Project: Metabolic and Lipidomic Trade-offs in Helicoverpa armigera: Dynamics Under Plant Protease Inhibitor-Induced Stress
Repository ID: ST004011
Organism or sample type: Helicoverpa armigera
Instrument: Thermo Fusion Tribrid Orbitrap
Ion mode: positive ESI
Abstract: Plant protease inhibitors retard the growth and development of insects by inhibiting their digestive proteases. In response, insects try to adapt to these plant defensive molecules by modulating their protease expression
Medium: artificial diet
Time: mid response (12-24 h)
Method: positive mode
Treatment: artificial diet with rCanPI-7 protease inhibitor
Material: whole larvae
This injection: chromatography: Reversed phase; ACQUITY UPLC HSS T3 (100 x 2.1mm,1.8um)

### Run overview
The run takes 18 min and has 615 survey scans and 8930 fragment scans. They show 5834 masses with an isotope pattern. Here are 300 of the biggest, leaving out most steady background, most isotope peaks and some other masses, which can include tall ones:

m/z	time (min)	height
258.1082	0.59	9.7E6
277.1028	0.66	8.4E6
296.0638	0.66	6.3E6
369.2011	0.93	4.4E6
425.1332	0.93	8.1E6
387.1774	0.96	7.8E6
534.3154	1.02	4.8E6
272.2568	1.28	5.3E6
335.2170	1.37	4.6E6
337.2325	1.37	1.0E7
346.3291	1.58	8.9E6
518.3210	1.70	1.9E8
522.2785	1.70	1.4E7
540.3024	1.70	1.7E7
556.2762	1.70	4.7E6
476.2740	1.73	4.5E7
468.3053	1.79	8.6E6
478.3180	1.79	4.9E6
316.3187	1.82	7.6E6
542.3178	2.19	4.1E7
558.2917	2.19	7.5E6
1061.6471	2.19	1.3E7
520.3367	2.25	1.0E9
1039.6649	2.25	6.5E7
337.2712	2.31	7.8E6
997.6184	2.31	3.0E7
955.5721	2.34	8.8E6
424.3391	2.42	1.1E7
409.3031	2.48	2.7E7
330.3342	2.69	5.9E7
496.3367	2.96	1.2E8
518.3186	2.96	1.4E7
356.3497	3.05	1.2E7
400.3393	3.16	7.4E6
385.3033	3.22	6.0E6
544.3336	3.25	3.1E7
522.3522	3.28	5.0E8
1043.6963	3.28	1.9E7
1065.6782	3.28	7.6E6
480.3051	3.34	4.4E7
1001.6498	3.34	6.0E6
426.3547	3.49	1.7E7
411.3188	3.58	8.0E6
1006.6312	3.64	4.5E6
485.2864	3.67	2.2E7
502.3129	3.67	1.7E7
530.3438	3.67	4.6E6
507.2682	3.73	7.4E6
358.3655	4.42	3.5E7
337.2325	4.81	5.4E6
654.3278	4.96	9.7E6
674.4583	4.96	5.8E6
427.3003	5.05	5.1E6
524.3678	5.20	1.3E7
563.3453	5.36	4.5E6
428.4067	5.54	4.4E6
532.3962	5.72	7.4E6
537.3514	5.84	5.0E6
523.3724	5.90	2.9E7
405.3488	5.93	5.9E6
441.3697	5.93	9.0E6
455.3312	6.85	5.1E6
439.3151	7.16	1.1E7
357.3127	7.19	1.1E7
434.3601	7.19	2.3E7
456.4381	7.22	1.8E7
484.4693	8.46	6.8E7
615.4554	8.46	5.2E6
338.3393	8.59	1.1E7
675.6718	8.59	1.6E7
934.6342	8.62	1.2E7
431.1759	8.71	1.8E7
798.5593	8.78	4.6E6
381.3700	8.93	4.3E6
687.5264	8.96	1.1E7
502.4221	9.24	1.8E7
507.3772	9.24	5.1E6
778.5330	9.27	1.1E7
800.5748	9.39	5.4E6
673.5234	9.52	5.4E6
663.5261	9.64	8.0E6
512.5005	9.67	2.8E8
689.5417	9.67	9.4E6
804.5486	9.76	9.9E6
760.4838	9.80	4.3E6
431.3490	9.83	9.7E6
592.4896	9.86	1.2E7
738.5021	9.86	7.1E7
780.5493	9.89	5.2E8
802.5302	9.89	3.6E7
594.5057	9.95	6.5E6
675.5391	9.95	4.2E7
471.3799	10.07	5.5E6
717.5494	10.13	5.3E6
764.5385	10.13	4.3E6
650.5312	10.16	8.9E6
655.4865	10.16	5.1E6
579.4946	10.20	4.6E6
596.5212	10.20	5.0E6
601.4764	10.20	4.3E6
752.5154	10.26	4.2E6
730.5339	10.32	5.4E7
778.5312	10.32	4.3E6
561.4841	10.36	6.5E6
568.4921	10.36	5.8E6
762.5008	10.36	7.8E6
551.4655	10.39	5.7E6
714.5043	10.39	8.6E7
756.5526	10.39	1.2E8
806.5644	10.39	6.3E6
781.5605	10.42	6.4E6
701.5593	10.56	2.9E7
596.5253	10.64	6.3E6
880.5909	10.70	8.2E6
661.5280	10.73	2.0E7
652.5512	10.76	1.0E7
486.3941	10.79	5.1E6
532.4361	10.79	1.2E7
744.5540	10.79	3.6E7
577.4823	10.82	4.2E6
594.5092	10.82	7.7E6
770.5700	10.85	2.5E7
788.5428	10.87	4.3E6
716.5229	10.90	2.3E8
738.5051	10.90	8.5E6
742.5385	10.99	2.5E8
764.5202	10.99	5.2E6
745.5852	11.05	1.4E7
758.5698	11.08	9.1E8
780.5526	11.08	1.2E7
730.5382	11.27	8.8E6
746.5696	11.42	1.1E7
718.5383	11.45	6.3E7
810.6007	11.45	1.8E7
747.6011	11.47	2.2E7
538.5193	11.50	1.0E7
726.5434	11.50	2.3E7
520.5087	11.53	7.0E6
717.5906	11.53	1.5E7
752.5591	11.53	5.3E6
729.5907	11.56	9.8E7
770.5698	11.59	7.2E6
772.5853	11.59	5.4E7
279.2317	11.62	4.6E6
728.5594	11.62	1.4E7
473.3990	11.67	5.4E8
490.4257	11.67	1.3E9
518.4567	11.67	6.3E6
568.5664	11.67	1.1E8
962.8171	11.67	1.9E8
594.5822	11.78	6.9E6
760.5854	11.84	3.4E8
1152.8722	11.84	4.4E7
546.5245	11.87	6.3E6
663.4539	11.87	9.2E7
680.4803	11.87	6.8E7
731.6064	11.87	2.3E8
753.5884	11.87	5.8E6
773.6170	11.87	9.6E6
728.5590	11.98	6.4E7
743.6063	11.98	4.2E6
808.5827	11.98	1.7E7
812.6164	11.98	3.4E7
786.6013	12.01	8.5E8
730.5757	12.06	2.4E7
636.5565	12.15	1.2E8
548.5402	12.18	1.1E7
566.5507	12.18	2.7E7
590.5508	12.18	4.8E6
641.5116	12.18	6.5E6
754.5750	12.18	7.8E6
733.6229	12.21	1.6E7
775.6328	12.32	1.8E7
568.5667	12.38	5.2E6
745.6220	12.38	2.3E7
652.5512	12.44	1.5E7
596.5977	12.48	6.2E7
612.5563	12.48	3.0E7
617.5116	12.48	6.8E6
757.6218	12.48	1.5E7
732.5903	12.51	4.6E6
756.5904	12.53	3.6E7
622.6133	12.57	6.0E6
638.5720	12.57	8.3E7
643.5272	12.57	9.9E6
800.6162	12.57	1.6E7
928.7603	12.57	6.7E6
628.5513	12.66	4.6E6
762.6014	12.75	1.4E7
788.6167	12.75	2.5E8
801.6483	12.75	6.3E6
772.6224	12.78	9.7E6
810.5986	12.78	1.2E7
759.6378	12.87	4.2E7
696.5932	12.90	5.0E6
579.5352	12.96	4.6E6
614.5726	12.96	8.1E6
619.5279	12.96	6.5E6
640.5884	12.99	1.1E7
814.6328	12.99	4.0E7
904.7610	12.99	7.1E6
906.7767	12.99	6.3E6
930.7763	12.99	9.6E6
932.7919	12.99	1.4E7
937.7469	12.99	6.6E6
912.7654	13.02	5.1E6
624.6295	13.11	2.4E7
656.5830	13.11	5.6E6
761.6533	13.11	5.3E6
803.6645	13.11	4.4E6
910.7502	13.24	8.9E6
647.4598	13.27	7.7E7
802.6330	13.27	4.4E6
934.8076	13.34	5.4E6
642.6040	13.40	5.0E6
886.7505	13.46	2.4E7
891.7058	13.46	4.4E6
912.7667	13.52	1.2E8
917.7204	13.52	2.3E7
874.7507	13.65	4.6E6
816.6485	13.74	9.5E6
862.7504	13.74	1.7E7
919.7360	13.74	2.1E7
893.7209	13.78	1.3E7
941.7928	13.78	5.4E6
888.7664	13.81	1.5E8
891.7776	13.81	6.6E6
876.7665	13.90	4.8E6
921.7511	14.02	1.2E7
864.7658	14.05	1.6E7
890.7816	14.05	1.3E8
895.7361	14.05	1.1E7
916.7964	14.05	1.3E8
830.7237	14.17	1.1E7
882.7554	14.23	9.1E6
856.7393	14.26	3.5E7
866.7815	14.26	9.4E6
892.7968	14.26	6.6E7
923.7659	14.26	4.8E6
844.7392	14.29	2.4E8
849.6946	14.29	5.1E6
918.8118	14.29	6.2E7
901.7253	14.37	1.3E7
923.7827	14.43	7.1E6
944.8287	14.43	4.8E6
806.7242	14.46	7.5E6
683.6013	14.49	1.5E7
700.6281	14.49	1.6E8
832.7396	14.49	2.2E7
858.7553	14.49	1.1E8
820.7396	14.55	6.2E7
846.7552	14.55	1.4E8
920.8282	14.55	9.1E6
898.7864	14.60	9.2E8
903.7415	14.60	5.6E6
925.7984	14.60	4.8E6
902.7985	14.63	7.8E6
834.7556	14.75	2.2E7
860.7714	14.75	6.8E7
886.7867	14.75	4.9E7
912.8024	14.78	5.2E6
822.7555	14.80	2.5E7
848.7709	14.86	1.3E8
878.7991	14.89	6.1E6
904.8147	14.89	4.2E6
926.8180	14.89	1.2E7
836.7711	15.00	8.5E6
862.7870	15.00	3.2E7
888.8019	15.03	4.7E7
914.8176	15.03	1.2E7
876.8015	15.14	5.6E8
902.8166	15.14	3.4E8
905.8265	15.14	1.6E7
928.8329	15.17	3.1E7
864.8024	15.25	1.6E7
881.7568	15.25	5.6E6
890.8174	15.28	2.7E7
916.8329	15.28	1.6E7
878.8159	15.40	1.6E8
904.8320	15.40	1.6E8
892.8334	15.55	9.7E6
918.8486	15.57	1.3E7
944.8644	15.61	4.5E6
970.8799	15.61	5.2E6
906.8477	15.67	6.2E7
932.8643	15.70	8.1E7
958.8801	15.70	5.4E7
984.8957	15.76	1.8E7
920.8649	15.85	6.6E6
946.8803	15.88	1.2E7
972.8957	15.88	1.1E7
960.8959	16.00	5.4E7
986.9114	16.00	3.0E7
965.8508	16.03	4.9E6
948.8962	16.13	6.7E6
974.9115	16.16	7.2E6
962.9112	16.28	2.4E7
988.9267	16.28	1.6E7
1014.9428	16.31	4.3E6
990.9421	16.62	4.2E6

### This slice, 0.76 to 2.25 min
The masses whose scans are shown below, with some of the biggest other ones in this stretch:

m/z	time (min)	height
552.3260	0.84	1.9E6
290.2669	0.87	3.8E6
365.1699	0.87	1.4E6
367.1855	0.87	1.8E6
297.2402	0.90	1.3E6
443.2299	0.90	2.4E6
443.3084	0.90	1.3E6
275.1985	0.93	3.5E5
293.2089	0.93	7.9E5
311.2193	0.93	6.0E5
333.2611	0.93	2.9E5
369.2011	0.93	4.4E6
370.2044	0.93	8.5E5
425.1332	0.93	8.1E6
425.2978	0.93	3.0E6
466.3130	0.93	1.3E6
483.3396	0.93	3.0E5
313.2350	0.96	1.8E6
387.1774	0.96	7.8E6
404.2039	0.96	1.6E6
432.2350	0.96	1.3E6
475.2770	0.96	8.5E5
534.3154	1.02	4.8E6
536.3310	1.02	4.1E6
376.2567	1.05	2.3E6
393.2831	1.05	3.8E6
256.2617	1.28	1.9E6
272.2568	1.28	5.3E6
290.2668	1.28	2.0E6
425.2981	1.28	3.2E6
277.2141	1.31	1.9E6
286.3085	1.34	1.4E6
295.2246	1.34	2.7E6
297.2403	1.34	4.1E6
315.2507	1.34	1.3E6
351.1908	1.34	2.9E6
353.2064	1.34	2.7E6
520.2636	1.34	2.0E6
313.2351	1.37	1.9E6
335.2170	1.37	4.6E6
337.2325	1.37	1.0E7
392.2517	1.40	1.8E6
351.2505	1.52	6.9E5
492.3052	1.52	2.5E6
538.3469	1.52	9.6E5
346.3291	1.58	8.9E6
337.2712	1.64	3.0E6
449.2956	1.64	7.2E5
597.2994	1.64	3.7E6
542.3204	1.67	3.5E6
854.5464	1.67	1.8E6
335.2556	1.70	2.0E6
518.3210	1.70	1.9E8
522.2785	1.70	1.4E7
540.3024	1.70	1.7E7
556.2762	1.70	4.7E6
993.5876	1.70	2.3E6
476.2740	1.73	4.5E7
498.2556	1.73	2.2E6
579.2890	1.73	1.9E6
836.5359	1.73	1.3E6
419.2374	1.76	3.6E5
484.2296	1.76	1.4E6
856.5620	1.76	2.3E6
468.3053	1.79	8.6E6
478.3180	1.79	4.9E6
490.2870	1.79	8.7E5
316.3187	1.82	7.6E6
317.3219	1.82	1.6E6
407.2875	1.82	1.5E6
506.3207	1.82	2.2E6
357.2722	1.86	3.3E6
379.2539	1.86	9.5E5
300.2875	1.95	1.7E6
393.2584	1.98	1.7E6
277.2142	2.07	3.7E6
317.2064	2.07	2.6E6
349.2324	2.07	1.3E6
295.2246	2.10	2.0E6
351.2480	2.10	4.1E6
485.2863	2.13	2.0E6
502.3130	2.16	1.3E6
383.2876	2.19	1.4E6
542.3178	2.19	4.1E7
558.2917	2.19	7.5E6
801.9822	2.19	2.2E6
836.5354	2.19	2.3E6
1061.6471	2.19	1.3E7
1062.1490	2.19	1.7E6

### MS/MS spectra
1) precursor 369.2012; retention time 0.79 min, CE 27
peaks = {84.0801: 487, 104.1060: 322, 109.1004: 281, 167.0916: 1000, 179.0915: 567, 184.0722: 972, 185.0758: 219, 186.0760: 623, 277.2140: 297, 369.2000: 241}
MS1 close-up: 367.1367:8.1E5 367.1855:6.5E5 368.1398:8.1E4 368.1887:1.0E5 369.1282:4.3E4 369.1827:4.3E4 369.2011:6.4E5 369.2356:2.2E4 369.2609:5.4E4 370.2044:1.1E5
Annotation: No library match. Formula candidates: C18H29N2O6+, score 0.12. Small ions: 109.1004 C8H13+, 104.1060 C5H14NO+, 84.0801 C5H10N+. Often a marker: 104.1060 (choline), 84.0801 (lysine or pipecolate immonium); isomers are possible.

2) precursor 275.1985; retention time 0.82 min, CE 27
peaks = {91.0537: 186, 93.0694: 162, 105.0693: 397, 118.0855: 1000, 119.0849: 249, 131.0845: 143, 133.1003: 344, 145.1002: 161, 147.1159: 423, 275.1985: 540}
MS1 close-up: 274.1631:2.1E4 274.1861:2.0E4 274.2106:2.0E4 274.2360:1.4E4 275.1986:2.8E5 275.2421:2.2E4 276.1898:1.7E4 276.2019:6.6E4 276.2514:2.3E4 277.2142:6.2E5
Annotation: Best ion formula, uncertain: C18H27O2+. May be an in-source fragment. Estimated probability 0.80.
Assigned peaks: 91.0537: C7H7+; 93.0694: C7H9+; 105.0693: C8H9+; 119.0849: C9H11+; 131.0845: C10H11+; 133.1003: C10H13+; 145.1002: C11H13+; 147.1159: C11H15+; 275.1985: C18H27O2+ (precursor)

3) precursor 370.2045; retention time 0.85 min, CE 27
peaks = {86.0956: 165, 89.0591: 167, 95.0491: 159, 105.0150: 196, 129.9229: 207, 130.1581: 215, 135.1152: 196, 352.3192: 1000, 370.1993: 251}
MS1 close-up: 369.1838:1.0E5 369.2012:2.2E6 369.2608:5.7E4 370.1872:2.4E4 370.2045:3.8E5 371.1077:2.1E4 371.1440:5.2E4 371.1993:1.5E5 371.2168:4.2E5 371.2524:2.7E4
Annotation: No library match. Formula: undetermined. Small ions: 130.1581 C8H20N+, 89.0591 C4H9O2+, 86.0956 C5H12N+. Often a marker: 89.0591 (polyethylene glycol unit), 86.0956 (leucine or isoleucine immonium); isomers are possible.

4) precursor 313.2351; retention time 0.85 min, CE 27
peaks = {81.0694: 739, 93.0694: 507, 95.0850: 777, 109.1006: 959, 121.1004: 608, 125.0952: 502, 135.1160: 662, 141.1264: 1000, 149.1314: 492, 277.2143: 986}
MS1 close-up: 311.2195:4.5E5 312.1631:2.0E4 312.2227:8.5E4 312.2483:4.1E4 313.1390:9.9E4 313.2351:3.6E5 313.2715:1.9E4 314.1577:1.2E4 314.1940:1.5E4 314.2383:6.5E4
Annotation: Ion formula C18H33O4+; adduct and structure open. This ion alone may not settle the call. Estimated probability 0.95.
Assigned peaks: 81.0694: C6H9+; 93.0694: C7H9+; 95.0850: C7H11+; 109.1006: C8H13+; 121.1004: C9H13+; 125.0952: C8H13O+; 135.1160: C10H15+; 141.1264: C9H17O+; 149.1314: C11H17+; 277.2143: C18H29O2+ loss of 2 H2O

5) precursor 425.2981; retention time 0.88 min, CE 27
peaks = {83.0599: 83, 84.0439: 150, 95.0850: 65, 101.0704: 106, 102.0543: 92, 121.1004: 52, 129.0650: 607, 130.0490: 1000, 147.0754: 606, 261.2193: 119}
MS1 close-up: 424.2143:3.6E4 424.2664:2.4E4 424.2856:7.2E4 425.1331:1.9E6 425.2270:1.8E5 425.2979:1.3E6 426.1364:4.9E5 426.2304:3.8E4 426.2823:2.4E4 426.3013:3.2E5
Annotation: C23H41N2O5+; most likely C23H40N2O5 as [M+H]+. No structure assigned. Estimated probability 0.90. Class: Carboxylic acids and derivatives.
Assigned peaks: 83.0599: C4H7N2+; 84.0439: C4H6NO+; 95.0850: C7H11+; 101.0704: C4H9N2O+; 102.0543: C4H8NO2+; 121.1004: C9H13+; 129.0650: C5H9N2O2+; 130.0490: C5H8NO3+; 147.0754: C5H11N2O3+; 261.2193: C18H29O+

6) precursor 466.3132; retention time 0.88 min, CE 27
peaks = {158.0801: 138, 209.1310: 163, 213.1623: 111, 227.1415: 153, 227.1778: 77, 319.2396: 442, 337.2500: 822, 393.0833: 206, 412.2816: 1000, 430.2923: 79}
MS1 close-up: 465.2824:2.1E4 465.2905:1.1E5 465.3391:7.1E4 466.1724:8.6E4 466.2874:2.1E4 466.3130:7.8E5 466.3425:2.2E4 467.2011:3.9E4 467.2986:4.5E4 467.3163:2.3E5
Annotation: Putatively glycocholic acid (C26H43NO6, [M+H]+): CC(CCC(=O)NCC(=O)O)C1CCC2C3C(O)CC4CC(O)CCC4(C)C3CC(O)C12C A positional isomer or stereoisomer could give the same spectrum.
Assigned peaks: 158.0801: C7H12NO3+; 209.1310: C16H17+; 213.1623: C16H21+; 227.1415: C16H19O+; 227.1778: C17H23+; 319.2396: C24H31+; 337.2500: C24H33O+; 412.2816: C26H38NO3+ loss of 3 H2O; 430.2923: C26H40NO4+ loss of 2 H2O

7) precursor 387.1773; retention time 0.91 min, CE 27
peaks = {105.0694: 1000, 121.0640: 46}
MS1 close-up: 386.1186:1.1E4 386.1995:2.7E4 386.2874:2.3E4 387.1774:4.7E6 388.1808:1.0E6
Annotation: Tentatively Cc1ccc(C2OC3COC(c4ccc(C)cc4)OC3C(C(O)CO)O2)cc1 (C22H26O6, [M+H]+). Estimated probability 0.66.
Chance of each structure for C22H26O6 [M+H]+: Cc1ccc(C2OC3COC(c4ccc(C)cc4)OC3C(C(O)CO)O2)cc1 (0.66); Cc1ccccc1C1OC2COC(c3ccccc3C)OC2C(C(O)CO)O1 (0.03); not listed (0.31)
Assigned peaks: 105.0694: C8H9+; 121.0640: C8H9O+

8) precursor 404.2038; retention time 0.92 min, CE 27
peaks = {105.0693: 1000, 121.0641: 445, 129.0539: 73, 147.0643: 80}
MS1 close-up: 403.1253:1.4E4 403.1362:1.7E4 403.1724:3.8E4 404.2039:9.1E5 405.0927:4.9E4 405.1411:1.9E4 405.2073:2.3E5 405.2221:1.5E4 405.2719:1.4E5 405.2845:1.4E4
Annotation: Appears at about the same time as scan 7, and the two masses fit one molecule, C22H26O6, as [M+H]+ there and [M+NH4]+ here. That would make the ion C22H30NO6+.
Chance of each structure for C22H26O6 [M+NH4]+: Cc1ccc(C2OC3COC(c4ccc(C)cc4)OC3C(C(O)CO)O2)cc1 (0.47); Cc1ccc(C2OCC(C(O)C(O)C3COC(c4ccc(C)cc4)O3)O2)cc1 (0.09); Cc1ccccc1C1OC2COC(c3ccccc3C)OC2C(C(O)CO)O1 (0.04); Cc1ccc(C2OCC(C3OC(c4ccc(C)cc4)OC3C(O)CO)O2)cc1 (0.03); not listed (0.37)
Assigned peaks: 105.0693: C8H9+; 121.0641: C8H9O+; 129.0539: C6H9O3+; 147.0643: C6H11O4+

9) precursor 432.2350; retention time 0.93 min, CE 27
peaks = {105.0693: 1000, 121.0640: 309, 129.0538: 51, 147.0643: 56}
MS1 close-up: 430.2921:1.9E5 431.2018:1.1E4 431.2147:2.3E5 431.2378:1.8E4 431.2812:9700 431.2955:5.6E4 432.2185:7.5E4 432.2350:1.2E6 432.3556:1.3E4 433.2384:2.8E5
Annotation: C24H34NO6+; most likely C24H30O6 as [M+NH4]+. No structure assigned. Estimated probability 0.99.
Assigned peaks: 105.0693: C8H9+; 121.0640: C8H9O+; 129.0538: C6H9O3+; 147.0643: C6H11O4+

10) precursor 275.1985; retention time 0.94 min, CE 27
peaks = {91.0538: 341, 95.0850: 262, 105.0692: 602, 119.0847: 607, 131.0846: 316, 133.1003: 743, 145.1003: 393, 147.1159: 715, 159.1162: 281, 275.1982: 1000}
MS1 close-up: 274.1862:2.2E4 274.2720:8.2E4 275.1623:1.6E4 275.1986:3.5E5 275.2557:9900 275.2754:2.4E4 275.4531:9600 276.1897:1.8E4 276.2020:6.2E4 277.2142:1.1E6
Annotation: Best ion formula, uncertain: C18H27O2+. This ion alone may not settle the call. Estimated probability 0.56.
Assigned peaks: 91.0538: C7H7+; 95.0850: C7H11+; 105.0692: C8H9+; 119.0847: C9H11+; 131.0846: C10H11+; 133.1003: C10H13+; 145.1003: C11H13+; 147.1159: C11H15+; 159.1162: C12H15+; 275.1982: C18H27O2+ (precursor)

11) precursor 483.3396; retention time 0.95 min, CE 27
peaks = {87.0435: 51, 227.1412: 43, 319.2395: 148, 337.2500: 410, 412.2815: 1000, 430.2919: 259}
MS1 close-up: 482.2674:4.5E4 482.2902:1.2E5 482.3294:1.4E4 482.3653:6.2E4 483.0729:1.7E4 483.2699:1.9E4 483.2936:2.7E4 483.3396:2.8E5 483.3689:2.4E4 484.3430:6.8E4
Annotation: Elutes with scan 6, and the two masses fit one molecule, C26H43NO6, as [M+H]+ there and [M+NH4]+ here. Level 3: C26H43NO6 | [M+NH4]+ | glycocholic acid or isomer | CC(CCC(=O)NCC(=O)O)C1CCC2C3C(O)CC4CC(O)CCC4(C)C3CC(O)C12C.
Assigned peaks: 227.1412: C16H19O+; 319.2395: C24H31+; 337.2500: C24H33O+; 412.2815: C26H38NO3+

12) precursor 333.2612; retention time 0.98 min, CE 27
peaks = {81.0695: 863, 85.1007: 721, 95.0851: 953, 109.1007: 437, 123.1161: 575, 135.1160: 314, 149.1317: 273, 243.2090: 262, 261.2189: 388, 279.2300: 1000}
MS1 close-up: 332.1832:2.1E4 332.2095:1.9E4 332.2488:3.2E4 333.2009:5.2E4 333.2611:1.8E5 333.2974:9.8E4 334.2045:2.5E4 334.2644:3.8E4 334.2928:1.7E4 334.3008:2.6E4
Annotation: C18H37O5+; most likely C18H36O5 as [M+H]+. No structure assigned. Estimated probability 0.94.
Chance of each structure for C18H36O5 [M+H]+: CCCCCC(O)C(O)CC(O)CCCCCCCCC(=O)O (in silico) (0.05); 9,10,13-trihydroxystearic acid, CCCCCC(O)CCC(O)C(O)CCCCCCCC(=O)O (0.04); 9,12,13-trihydroxyoctadecanoic acid, CCCCCC(O)C(O)CCC(O)CCCCCCCC(=O)O (in silico) (0.03); not listed (0.88)
Assigned peaks: 81.0695: C6H9+; 85.1007: C6H13+; 95.0851: C7H11+; 109.1007: C8H13+; 123.1161: C9H15+; 135.1160: C10H15+; 149.1317: C11H17+; 243.2090: C18H27+; 261.2189: C18H29O+; 279.2300: C18H31O2+ loss of 3 H2O

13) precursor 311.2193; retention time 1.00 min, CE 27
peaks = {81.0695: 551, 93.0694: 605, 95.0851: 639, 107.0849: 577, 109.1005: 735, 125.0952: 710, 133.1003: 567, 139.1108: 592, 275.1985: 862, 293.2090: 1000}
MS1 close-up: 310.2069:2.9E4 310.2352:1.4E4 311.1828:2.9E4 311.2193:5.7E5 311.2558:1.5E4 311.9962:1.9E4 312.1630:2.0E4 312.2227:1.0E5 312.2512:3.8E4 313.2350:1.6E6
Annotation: Ion formula C18H31O4+; adduct and structure open. Estimated probability 1.00. Class: Fatty Acyls.
Assigned peaks: 81.0695: C6H9+; 93.0694: C7H9+; 95.0851: C7H11+; 107.0849: C8H11+; 109.1005: C8H13+; 125.0952: C8H13O+; 133.1003: C10H13+; 139.1108: C9H15O+; 275.1985: C18H27O2+ loss of 2 H2O; 293.2090: C18H29O3+ loss of H2O

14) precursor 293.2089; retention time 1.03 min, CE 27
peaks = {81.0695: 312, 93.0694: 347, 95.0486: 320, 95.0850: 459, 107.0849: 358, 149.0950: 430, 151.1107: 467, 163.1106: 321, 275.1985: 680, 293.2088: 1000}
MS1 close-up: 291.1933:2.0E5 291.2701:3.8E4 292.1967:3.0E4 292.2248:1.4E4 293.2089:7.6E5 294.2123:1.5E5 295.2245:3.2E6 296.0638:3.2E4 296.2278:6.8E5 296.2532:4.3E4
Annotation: Appears at about the same time as scan 13, and the two masses fit one molecule, C18H30O4, as [M+H]+ there and [M+H-H2O]+ here. That would make the ion C18H29O3+.
Assigned peaks: 81.0695: C6H9+; 93.0694: C7H9+; 95.0486: C6H7O+; 95.0850: C7H11+; 107.0849: C8H11+; 149.0950: C10H13O+; 151.1107: C10H15O+; 163.1106: C11H15O+; 275.1985: C18H27O2+ loss of H2O; 293.2088: C18H29O3+ (precursor)

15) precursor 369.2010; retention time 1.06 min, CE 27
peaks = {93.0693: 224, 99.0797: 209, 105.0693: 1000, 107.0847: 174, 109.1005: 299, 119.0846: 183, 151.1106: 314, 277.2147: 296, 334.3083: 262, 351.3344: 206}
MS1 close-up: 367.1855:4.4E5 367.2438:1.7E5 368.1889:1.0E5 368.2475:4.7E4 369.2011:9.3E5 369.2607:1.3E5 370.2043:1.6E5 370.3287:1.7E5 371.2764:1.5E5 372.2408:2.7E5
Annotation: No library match. Formula candidates: C18H29N2O6+, score 0.24. Small ions: 119.0846 C9H11+, 109.1005 C8H13+, 107.0847 C8H11+, 105.0693 C8H9+, 93.0693 C7H9+.

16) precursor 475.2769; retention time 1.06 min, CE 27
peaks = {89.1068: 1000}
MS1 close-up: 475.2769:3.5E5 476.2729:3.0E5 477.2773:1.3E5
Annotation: Ion formula C24H40N2NaO6+; adduct and structure open. This ion alone may not settle the call. Estimated probability 0.91.
Assigned peaks: 89.1068: C4H13N2+

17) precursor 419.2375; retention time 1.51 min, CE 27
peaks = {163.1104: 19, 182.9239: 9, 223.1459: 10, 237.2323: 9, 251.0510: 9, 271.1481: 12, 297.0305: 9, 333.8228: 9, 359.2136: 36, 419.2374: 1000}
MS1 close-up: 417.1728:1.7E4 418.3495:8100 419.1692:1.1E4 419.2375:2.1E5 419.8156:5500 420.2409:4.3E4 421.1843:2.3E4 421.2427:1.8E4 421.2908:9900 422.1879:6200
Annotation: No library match. Formula candidates: C19H35N2O8+, score 0.16. Losses from the precursor: C2H4O2 to 359.2136.

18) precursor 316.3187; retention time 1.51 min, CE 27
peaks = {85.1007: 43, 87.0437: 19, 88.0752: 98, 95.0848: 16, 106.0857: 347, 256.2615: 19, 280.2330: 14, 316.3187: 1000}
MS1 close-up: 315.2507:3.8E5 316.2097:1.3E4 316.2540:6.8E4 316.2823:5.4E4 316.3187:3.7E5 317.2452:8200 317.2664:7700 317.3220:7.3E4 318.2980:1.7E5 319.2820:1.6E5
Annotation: Ion formula C19H42NO2+; adduct and structure open. Estimated probability 1.00.
Assigned peaks: 85.1007: C6H13+; 87.0437: C4H7O2+; 95.0848: C7H11+; 256.2615: C16H34NO+ loss of C3H8O; 316.3187: C19H42NO2+ (precursor)

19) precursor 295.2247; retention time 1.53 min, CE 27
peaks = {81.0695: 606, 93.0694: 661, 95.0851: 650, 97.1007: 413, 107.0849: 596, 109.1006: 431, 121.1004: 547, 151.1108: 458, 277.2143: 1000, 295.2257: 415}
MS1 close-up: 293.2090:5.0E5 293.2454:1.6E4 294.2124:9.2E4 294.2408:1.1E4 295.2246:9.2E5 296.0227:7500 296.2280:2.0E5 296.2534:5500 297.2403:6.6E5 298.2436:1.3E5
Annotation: Best ion formula, uncertain: C18H31O3+. Estimated probability 0.80.
Assigned peaks: 81.0695: C6H9+; 93.0694: C7H9+; 95.0851: C7H11+; 97.1007: C7H13+; 107.0849: C8H11+; 109.1006: C8H13+; 121.1004: C9H13+; 151.1108: C10H15O+; 277.2143: C18H29O2+ loss of H2O; 295.2257: C18H31O3+ (precursor)

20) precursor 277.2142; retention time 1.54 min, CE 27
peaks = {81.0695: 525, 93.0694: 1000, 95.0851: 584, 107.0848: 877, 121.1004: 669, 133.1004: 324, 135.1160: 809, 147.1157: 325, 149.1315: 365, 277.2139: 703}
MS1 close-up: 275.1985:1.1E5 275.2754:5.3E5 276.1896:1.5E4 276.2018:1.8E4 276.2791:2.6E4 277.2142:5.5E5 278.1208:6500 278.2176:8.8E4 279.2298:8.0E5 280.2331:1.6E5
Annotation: Ion formula C18H29O2+; adduct and structure open. Estimated probability 1.00.
Assigned peaks: 81.0695: C6H9+; 93.0694: C7H9+; 95.0851: C7H11+; 107.0848: C8H11+; 121.1004: C9H13+; 133.1004: C10H13+; 135.1160: C10H15+; 147.1157: C11H15+; 149.1315: C11H17+; 277.2139: C18H29O2+ (precursor)

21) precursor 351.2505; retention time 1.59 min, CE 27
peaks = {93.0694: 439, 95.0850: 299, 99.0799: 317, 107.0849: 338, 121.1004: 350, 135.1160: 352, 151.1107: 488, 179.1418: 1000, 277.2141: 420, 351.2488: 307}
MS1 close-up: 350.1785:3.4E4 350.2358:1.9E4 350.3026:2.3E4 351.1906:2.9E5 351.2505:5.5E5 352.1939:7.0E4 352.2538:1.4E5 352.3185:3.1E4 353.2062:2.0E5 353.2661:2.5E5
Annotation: Ion formula C21H35O4+; adduct and structure open. Estimated probability 1.00.
Assigned peaks: 93.0694: C7H9+; 95.0850: C7H11+; 99.0799: C6H11O+; 107.0849: C8H11+; 121.1004: C9H13+; 135.1160: C10H15+; 151.1107: C10H15O+; 179.1418: C12H19O+; 277.2141: C18H29O2+ loss of C3H6O2; 351.2488: C21H35O4+ (precursor)

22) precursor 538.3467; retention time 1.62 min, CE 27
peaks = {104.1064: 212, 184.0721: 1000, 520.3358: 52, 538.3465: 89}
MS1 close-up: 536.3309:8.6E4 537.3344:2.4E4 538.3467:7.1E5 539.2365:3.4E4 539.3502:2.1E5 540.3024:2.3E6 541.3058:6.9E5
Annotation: C26H53NO8P+; most likely C26H52NO8P as [M+H]+. No structure assigned. Estimated probability 0.98. Class: Glycerophospholipids.
Assigned peaks: 104.1064: C5H14NO+; 184.0721: C5H15NO4P+; 520.3358: C26H51NO7P+ loss of H2O; 538.3465: C26H53NO8P+ (precursor)

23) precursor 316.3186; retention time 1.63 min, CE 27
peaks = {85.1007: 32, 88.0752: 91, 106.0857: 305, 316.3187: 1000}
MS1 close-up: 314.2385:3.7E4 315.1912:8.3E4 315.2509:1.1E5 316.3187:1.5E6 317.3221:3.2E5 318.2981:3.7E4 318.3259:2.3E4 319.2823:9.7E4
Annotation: Ion formula C19H42NO2+; adduct and structure open. Estimated probability 1.00.
Assigned peaks: 85.1007: C6H13+; 316.3187: C19H42NO2+ (precursor)

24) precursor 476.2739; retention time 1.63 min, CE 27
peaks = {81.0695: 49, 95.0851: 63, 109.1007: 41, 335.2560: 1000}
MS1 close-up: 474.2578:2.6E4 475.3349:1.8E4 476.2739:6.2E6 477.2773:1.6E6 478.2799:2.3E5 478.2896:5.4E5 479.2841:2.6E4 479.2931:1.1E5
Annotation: Ion formula C23H43NO7P+; adduct and structure open. Estimated probability 0.97. Class: Glycerophospholipids.
Assigned peaks: 81.0695: C6H9+; 95.0851: C7H11+; 109.1007: C8H13+; 335.2560: C21H35O3+

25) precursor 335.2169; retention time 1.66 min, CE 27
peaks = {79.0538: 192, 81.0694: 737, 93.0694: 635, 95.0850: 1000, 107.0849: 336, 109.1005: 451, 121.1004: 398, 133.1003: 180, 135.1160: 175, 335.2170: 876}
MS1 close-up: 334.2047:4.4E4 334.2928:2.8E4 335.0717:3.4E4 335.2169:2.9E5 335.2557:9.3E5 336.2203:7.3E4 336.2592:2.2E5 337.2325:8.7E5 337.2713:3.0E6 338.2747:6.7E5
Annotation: C18H32NaO4+; most likely C18H32O4 as [M+Na]+. No structure assigned. Estimated probability 0.92.
Assigned peaks: 79.0538: C6H7+; 81.0694: C6H9+; 93.0694: C7H9+; 95.0850: C7H11+; 107.0849: C8H11+; 109.1005: C8H13+; 121.1004: C9H13+; 133.1003: C10H13+; 135.1160: C10H15+; 335.2170: C18H32NaO4+ (precursor)

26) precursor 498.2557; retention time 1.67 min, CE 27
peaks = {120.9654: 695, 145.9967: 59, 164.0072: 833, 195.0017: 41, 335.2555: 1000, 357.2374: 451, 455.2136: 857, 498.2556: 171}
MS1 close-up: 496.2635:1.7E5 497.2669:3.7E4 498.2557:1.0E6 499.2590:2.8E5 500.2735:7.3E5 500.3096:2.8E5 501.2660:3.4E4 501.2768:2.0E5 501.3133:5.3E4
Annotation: C23H42NNaO7P+; most likely C23H42NO7P as [M+Na]+. No structure assigned. Estimated probability 0.99. Class: Glycerophospholipids.
Assigned peaks: 145.9967: C2H6NNaO3P+; 164.0072: C2H8NNaO4P+; 195.0017: C3H9NaO6P+; 357.2374: C21H34NaO3+; 455.2136: C21H37NaO7P+ loss of C2H5N; 498.2556: C23H42NNaO7P+ (precursor)

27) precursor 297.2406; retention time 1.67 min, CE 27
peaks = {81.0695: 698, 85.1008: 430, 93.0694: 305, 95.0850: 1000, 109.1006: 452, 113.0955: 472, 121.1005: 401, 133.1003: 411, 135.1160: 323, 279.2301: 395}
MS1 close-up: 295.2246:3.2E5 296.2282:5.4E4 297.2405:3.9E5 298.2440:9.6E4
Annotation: Ion formula C18H33O3+; adduct and structure open. Estimated probability 1.00.
Assigned peaks: 81.0695: C6H9+; 85.1008: C6H13+; 93.0694: C7H9+; 95.0850: C7H11+; 109.1006: C8H13+; 113.0955: C7H13O+; 121.1005: C9H13+; 133.1003: C10H13+; 135.1160: C10H15+; 279.2301: C18H31O2+ loss of H2O

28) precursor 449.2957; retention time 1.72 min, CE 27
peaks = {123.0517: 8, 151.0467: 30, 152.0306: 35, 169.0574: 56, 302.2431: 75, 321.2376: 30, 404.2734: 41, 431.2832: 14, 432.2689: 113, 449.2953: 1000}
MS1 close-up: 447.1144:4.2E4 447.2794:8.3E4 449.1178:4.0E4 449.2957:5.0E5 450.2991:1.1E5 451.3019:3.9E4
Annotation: C23H42N2NaO5+; most likely C23H42N2O5 as [M+Na]+. No structure assigned. Estimated probability 0.91. Class: Carboxylic acids and derivatives.
Chance of each structure for C23H42N2O5 [M+Na]+: CCCCCCCCCC(=O)CCCCCCCC(=O)NC(CCC(N)=O)C(=O)O (in silico) (0.04); CCCCCCCC(=O)CCCCCCCCCC(=O)NC(CCC(N)=O)C(=O)O (in silico) (0.03); CCCCCCCCC(=O)CCCCCCCCC(=O)NC(CCC(N)=O)C(=O)O (in silico) (0.03); not listed (0.90)
Assigned peaks: 123.0517: C4H8N2NaO+; 151.0467: C5H8N2NaO2+; 152.0306: C5H7NNaO3+; 169.0574: C5H10N2NaO3+; 302.2431: C18H33NNaO+; 404.2734: C22H39NNaO4+ loss of CH3NO; 431.2832: C23H40N2NaO4+ loss of H2O; 432.2689: C23H39NNaO5+ loss of NH3; 449.2953: C23H42N2NaO5+ (precursor)

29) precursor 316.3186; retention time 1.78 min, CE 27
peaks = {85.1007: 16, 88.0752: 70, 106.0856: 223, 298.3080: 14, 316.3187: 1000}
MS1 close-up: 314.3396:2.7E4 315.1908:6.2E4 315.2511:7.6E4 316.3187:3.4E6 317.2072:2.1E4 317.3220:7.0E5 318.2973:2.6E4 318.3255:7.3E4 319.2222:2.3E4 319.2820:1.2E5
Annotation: Ion formula C19H42NO2+; adduct and structure open. Estimated probability 1.00.
Assigned peaks: 85.1007: C6H13+; 298.3080: C19H40NO+ loss of H2O; 316.3187: C19H42NO2+ (precursor)

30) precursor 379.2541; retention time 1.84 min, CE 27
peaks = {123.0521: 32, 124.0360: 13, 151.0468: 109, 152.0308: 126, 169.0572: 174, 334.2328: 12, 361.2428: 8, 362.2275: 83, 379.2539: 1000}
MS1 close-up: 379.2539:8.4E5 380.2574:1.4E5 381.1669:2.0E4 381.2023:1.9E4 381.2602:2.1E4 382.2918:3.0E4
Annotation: C19H36N2O4, [M+Na]+: Gln-C14:0 or an isomer (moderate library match). C(CCC)CCCCCCCCCC(=O)NC(CCC(N)=O)C(=O)O Chain isomers are possible.
Assigned peaks: 123.0521: C4H8N2NaO+; 124.0360: C4H7NNaO2+; 151.0468: C5H8N2NaO2+; 152.0308: C5H7NNaO3+; 169.0572: C5H10N2NaO3+; 379.2539: C19H36N2NaO4+ (precursor)

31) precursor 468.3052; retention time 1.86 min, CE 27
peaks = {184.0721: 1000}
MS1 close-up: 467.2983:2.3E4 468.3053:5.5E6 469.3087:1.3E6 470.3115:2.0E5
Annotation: Ion formula C22H47NO7P+; adduct and structure open. Estimated probability 1.00.
Assigned peaks: 184.0721: C5H15NO4P+

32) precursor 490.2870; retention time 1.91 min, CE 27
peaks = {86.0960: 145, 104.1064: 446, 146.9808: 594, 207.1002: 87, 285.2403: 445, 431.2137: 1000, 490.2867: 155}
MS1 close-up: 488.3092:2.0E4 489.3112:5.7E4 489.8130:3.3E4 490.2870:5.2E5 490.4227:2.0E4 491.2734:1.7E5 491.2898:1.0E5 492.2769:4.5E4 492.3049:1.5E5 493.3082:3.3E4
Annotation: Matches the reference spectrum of LPC 14:0: C22H46NO7P, ion [M+Na]+. The spectrum gives chain length, not branching or attachment site.
Assigned peaks: 86.0960: C5H12N+; 104.1064: C5H14NO+; 146.9808: C2H5NaO4P+; 285.2403: C17H33O3+; 431.2137: C19H37NaO7P+ loss of C3H9N; 490.2867: C22H46NNaO7P+ (precursor)

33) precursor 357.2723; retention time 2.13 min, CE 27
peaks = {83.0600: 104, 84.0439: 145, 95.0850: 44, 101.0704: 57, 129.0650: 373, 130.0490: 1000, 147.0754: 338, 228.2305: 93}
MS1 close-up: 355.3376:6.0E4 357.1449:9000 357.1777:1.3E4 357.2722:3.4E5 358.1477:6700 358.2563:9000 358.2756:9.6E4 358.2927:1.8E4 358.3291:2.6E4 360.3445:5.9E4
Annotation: This mass peaks at the same time as that of scan 30, and together they fit one molecule, C19H36N2O4, as [M+Na]+ there and [M+H]+ here. [M+H]+, C19H36N2O4, CCCCCCCCCCCCCC(=O)NC(CCC(N)=O)C(=O)O, Gln-C14:0 [level 2] Chain, branch and double-bond positions are not determined.
Assigned peaks: 83.0600: C4H7N2+; 84.0439: C4H6NO+; 95.0850: C7H11+; 101.0704: C4H9N2O+; 129.0650: C5H9N2O2+; 130.0490: C5H8NO3+; 147.0754: C5H11N2O3+; 228.2305: C14H30NO+

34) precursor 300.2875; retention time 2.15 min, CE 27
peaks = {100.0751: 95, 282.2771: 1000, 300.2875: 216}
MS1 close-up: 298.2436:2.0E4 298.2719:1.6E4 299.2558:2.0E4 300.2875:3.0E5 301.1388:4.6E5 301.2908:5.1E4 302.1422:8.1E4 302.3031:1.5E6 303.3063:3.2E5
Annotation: A weak lead: SPB 18:1;O2, C18H37NO2, [M+H]+. Estimated probability 0.59.
Assigned peaks: 100.0751: C5H10NO+; 282.2771: C18H36NO+ loss of H2O; 300.2875: C18H38NO2+ (precursor)

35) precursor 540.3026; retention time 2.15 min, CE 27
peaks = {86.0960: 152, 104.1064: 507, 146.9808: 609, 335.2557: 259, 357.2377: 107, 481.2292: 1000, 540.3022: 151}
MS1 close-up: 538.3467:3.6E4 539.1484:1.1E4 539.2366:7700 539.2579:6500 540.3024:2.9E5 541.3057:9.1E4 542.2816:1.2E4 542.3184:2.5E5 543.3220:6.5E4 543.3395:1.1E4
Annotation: C26H48NNaO7P+; most likely C26H48NO7P as [M+Na]+. No structure assigned. A better scan would help confirm this. Estimated probability 0.90.
Assigned peaks: 86.0960: C5H12N+; 104.1064: C5H14NO+; 146.9808: C2H5NaO4P+; 481.2292: C23H39NaO7P+ loss of C3H9N; 540.3022: C26H48NNaO7P+ (precursor)

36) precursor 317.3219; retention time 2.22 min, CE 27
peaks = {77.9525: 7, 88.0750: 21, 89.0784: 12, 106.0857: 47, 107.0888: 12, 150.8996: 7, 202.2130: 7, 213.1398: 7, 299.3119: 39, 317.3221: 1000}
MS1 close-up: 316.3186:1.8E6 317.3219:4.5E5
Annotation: Ion formula C19H42NO2+; adduct and structure open. The selected precursor is its M+1 isotope peak.

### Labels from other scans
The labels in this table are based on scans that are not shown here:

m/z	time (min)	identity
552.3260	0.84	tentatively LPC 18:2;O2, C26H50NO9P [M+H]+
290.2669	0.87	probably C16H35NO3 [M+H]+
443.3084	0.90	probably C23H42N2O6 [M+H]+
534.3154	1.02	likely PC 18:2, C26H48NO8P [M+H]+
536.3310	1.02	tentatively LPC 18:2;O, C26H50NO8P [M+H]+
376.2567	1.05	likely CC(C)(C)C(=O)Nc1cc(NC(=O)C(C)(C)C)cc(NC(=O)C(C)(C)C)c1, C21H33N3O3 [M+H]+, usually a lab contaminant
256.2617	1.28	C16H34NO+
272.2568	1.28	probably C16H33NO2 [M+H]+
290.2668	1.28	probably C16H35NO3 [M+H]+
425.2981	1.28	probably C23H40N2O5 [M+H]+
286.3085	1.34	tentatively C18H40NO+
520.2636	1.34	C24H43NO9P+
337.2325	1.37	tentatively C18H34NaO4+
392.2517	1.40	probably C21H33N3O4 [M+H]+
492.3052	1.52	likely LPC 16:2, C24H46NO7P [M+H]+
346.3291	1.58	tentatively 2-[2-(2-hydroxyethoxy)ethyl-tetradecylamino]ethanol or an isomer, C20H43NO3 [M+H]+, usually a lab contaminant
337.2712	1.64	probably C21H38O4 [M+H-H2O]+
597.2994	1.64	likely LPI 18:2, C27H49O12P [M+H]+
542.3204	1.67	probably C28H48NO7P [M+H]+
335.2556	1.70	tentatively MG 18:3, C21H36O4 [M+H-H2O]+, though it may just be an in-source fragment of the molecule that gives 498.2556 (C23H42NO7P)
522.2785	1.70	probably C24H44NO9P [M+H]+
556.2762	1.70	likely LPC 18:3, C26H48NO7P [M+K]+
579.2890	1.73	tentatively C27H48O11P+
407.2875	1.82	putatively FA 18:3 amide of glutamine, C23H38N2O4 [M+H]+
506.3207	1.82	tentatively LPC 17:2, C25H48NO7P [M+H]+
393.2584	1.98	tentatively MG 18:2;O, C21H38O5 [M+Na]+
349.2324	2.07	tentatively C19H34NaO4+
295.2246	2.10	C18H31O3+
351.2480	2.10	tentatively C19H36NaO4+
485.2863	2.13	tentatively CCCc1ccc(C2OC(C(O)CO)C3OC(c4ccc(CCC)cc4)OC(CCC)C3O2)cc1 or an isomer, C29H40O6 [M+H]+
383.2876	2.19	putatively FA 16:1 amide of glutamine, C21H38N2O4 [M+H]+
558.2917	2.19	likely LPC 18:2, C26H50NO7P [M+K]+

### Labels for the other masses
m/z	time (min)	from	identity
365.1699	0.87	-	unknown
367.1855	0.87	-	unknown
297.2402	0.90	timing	probably [M+H-2H2O]+ of the molecule that gives 333.2611 (C18H36O5)
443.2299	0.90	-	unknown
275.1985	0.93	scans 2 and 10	tentatively C18H27O2+
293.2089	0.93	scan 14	C18H29O3+
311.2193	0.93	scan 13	C18H31O4+
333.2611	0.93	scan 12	probably C18H36O5 [M+H]+
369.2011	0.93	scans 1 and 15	unknown
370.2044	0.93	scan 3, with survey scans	probably an isotope peak of 369.2011
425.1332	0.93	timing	probably [M+K]+ of the molecule that gives 387.1774 (C22H26O6)
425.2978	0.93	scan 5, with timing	probably [M+H-H2O]+ of the molecule that gives 443.3084 (C23H42N2O6)
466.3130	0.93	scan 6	putatively glycocholic acid, C26H43NO6 [M+H]+
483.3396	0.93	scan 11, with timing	probably [M+NH4]+ of the molecule that gives 466.3130 (putatively glycocholic acid)
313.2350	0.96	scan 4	probably C18H33O4+
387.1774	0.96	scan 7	tentatively Cc1ccc(C2OC3COC(c4ccc(C)cc4)OC3C(C(O)CO)O2)cc1, C22H26O6 [M+H]+
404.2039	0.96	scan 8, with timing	probably [M+NH4]+ of the molecule that gives 387.1774 (C22H26O6)
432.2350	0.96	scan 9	probably C24H30O6 [M+NH4]+
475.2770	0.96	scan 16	probably C24H40N2NaO6+
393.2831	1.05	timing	probably [M+NH4]+ of the molecule that gives 376.2567 (C21H33N3O3), usually a lab contaminant
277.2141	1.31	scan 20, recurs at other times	C18H29O2+ (perhaps background, or a peak's tail)
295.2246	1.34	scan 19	tentatively C18H31O3+
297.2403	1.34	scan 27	C18H33O3+
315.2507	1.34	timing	probably [M+H]+ of the molecule that gives 337.2325 (tentatively C18H34O4)
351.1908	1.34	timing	probably [M+K]+ of the molecule that gives 335.2170 (C18H32O4)
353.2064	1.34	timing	probably [M+K]+ of the molecule that gives 337.2325 (tentatively C18H34O4)
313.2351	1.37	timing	probably [M+H]+ of the molecule that gives 335.2170 (C18H32O4)
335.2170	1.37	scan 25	probably C18H32O4 [M+Na]+
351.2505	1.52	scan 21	C21H35O4+
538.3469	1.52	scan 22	probably C26H52NO8P [M+H]+
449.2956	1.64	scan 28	probably C23H42N2O5 [M+Na]+
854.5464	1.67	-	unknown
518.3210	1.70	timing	probably [M+H]+ of the molecule that gives 556.2762 (likely LPC 18:3)
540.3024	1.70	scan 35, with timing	probably [M+Na]+ of the molecule that gives 556.2762 (likely LPC 18:3)
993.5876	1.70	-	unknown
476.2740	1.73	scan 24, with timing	probably [M+H]+ of the molecule that gives 498.2556 (C23H42NO7P)
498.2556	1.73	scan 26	probably C23H42NO7P [M+Na]+
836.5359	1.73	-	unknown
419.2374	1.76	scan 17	unknown
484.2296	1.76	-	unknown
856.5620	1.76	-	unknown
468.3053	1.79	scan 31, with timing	probably [M+H]+ of the molecule that gives 490.2870 (putatively LPC 14:0)
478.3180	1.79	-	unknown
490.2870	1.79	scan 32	putatively LPC 14:0, C22H46NO7P [M+Na]+
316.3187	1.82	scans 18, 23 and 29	C19H42NO2+
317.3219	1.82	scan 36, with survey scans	probably an isotope peak of 316.3187
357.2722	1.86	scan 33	putatively Gln-C14:0 or an isomer, C19H36N2O4 [M+H]+
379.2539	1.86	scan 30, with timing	probably [M+Na]+ of the molecule that gives 357.2722 (putatively Gln-C14:0 or an isomer)
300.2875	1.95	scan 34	tentatively SPB 18:1;O2, C18H37NO2 [M+H]+
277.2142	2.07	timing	probably [M+H-H2O]+ of the molecule that gives 295.2246 (C18H30O3)
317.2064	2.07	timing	probably [M+Na]+ of the molecule that gives 295.2246 (C18H30O3)
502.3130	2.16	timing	probably [M+NH4]+ of the molecule that gives 485.2863 (C29H40O6)
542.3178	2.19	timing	probably [M+Na]+ of the molecule that gives 558.2917 (likely LPC 18:2)
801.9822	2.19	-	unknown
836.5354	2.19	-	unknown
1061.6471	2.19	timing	probably [2M+Na]+ of the molecule that gives 558.2917 (likely LPC 18:2)
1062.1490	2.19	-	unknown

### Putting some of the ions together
- At 0.90 min, 2 masses probably come from one molecule, C23H42N2O6: 443.3084 [M+H]+ and 425.2978 [M+H-H2O]+.
- At 0.93 min, 2 masses probably come from one molecule, putatively glycocholic acid (C26H43NO6): 466.3130 [M+H]+ and 483.3396 [M+NH4]+.
- At 0.93 min, 2 masses probably come from one molecule, C18H36O5: 333.2611 [M+H]+ and 297.2402 [M+H-2H2O]+.
- At 0.96 min, 3 masses probably come from one molecule, tentatively Cc1ccc(C2OC3COC(c4ccc(C)cc4)OC3C(C(O)CO)O2)cc1 (C22H26O6): 387.1774 [M+H]+, 404.2039 [M+NH4]+ and 425.1332 [M+K]+.
- At 1.05 min, 2 masses probably come from one molecule, likely CC(C)(C)C(=O)Nc1cc(NC(=O)C(C)(C)C)cc(NC(=O)C(C)(C)C)c1 (C21H33N3O3), usually a lab contaminant: 376.2567 [M+H]+ and 393.2831 [M+NH4]+.
- At 1.37 min, 3 masses probably come from one molecule, C18H32O4: 335.2170 [M+Na]+, 313.2351 [M+H]+ and 351.1908 [M+K]+.
- At 1.37 min, 3 masses probably come from one molecule, C18H34O4: 337.2325 [M+Na]+, 315.2507 [M+H]+ and 353.2064 [M+K]+.
- At 1.70 min, 3 masses probably come from one molecule, likely LPC 18:3 (C26H48NO7P): 556.2762 [M+K]+, 518.3210 [M+H]+ and 540.3024 [M+Na]+.
- At 1.73 min, 2 masses probably come from one molecule, C23H42NO7P: 498.2556 [M+Na]+ and 476.2740 [M+H]+.
- At 1.79 min, 2 masses probably come from one molecule, putatively LPC 14:0 (C22H46NO7P): 490.2870 [M+Na]+ and 468.3053 [M+H]+.
- At 1.86 min, 2 masses probably come from one molecule, putatively Gln-C14:0 or an isomer (C19H36N2O4): 357.2722 [M+H]+ and 379.2539 [M+Na]+.
- At 2.10 min, 3 masses probably come from one molecule, C18H30O3: 295.2246 [M+H]+, 317.2064 [M+Na]+ and 277.2142 [M+H-H2O]+.
- At 2.13 min, 2 masses probably come from one molecule, tentatively CCCc1ccc(C2OC(C(O)CO)C3OC(c4ccc(CCC)cc4)OC(CCC)C3O2)cc1 or an isomer (C29H40O6): 485.2863 [M+H]+ and 502.3130 [M+NH4]+.
- At 2.19 min, 3 masses probably come from one molecule, likely LPC 18:2 (C26H50NO7P): 558.2917 [M+K]+, 542.3178 [M+Na]+ and 1061.6471 [2M+Na]+.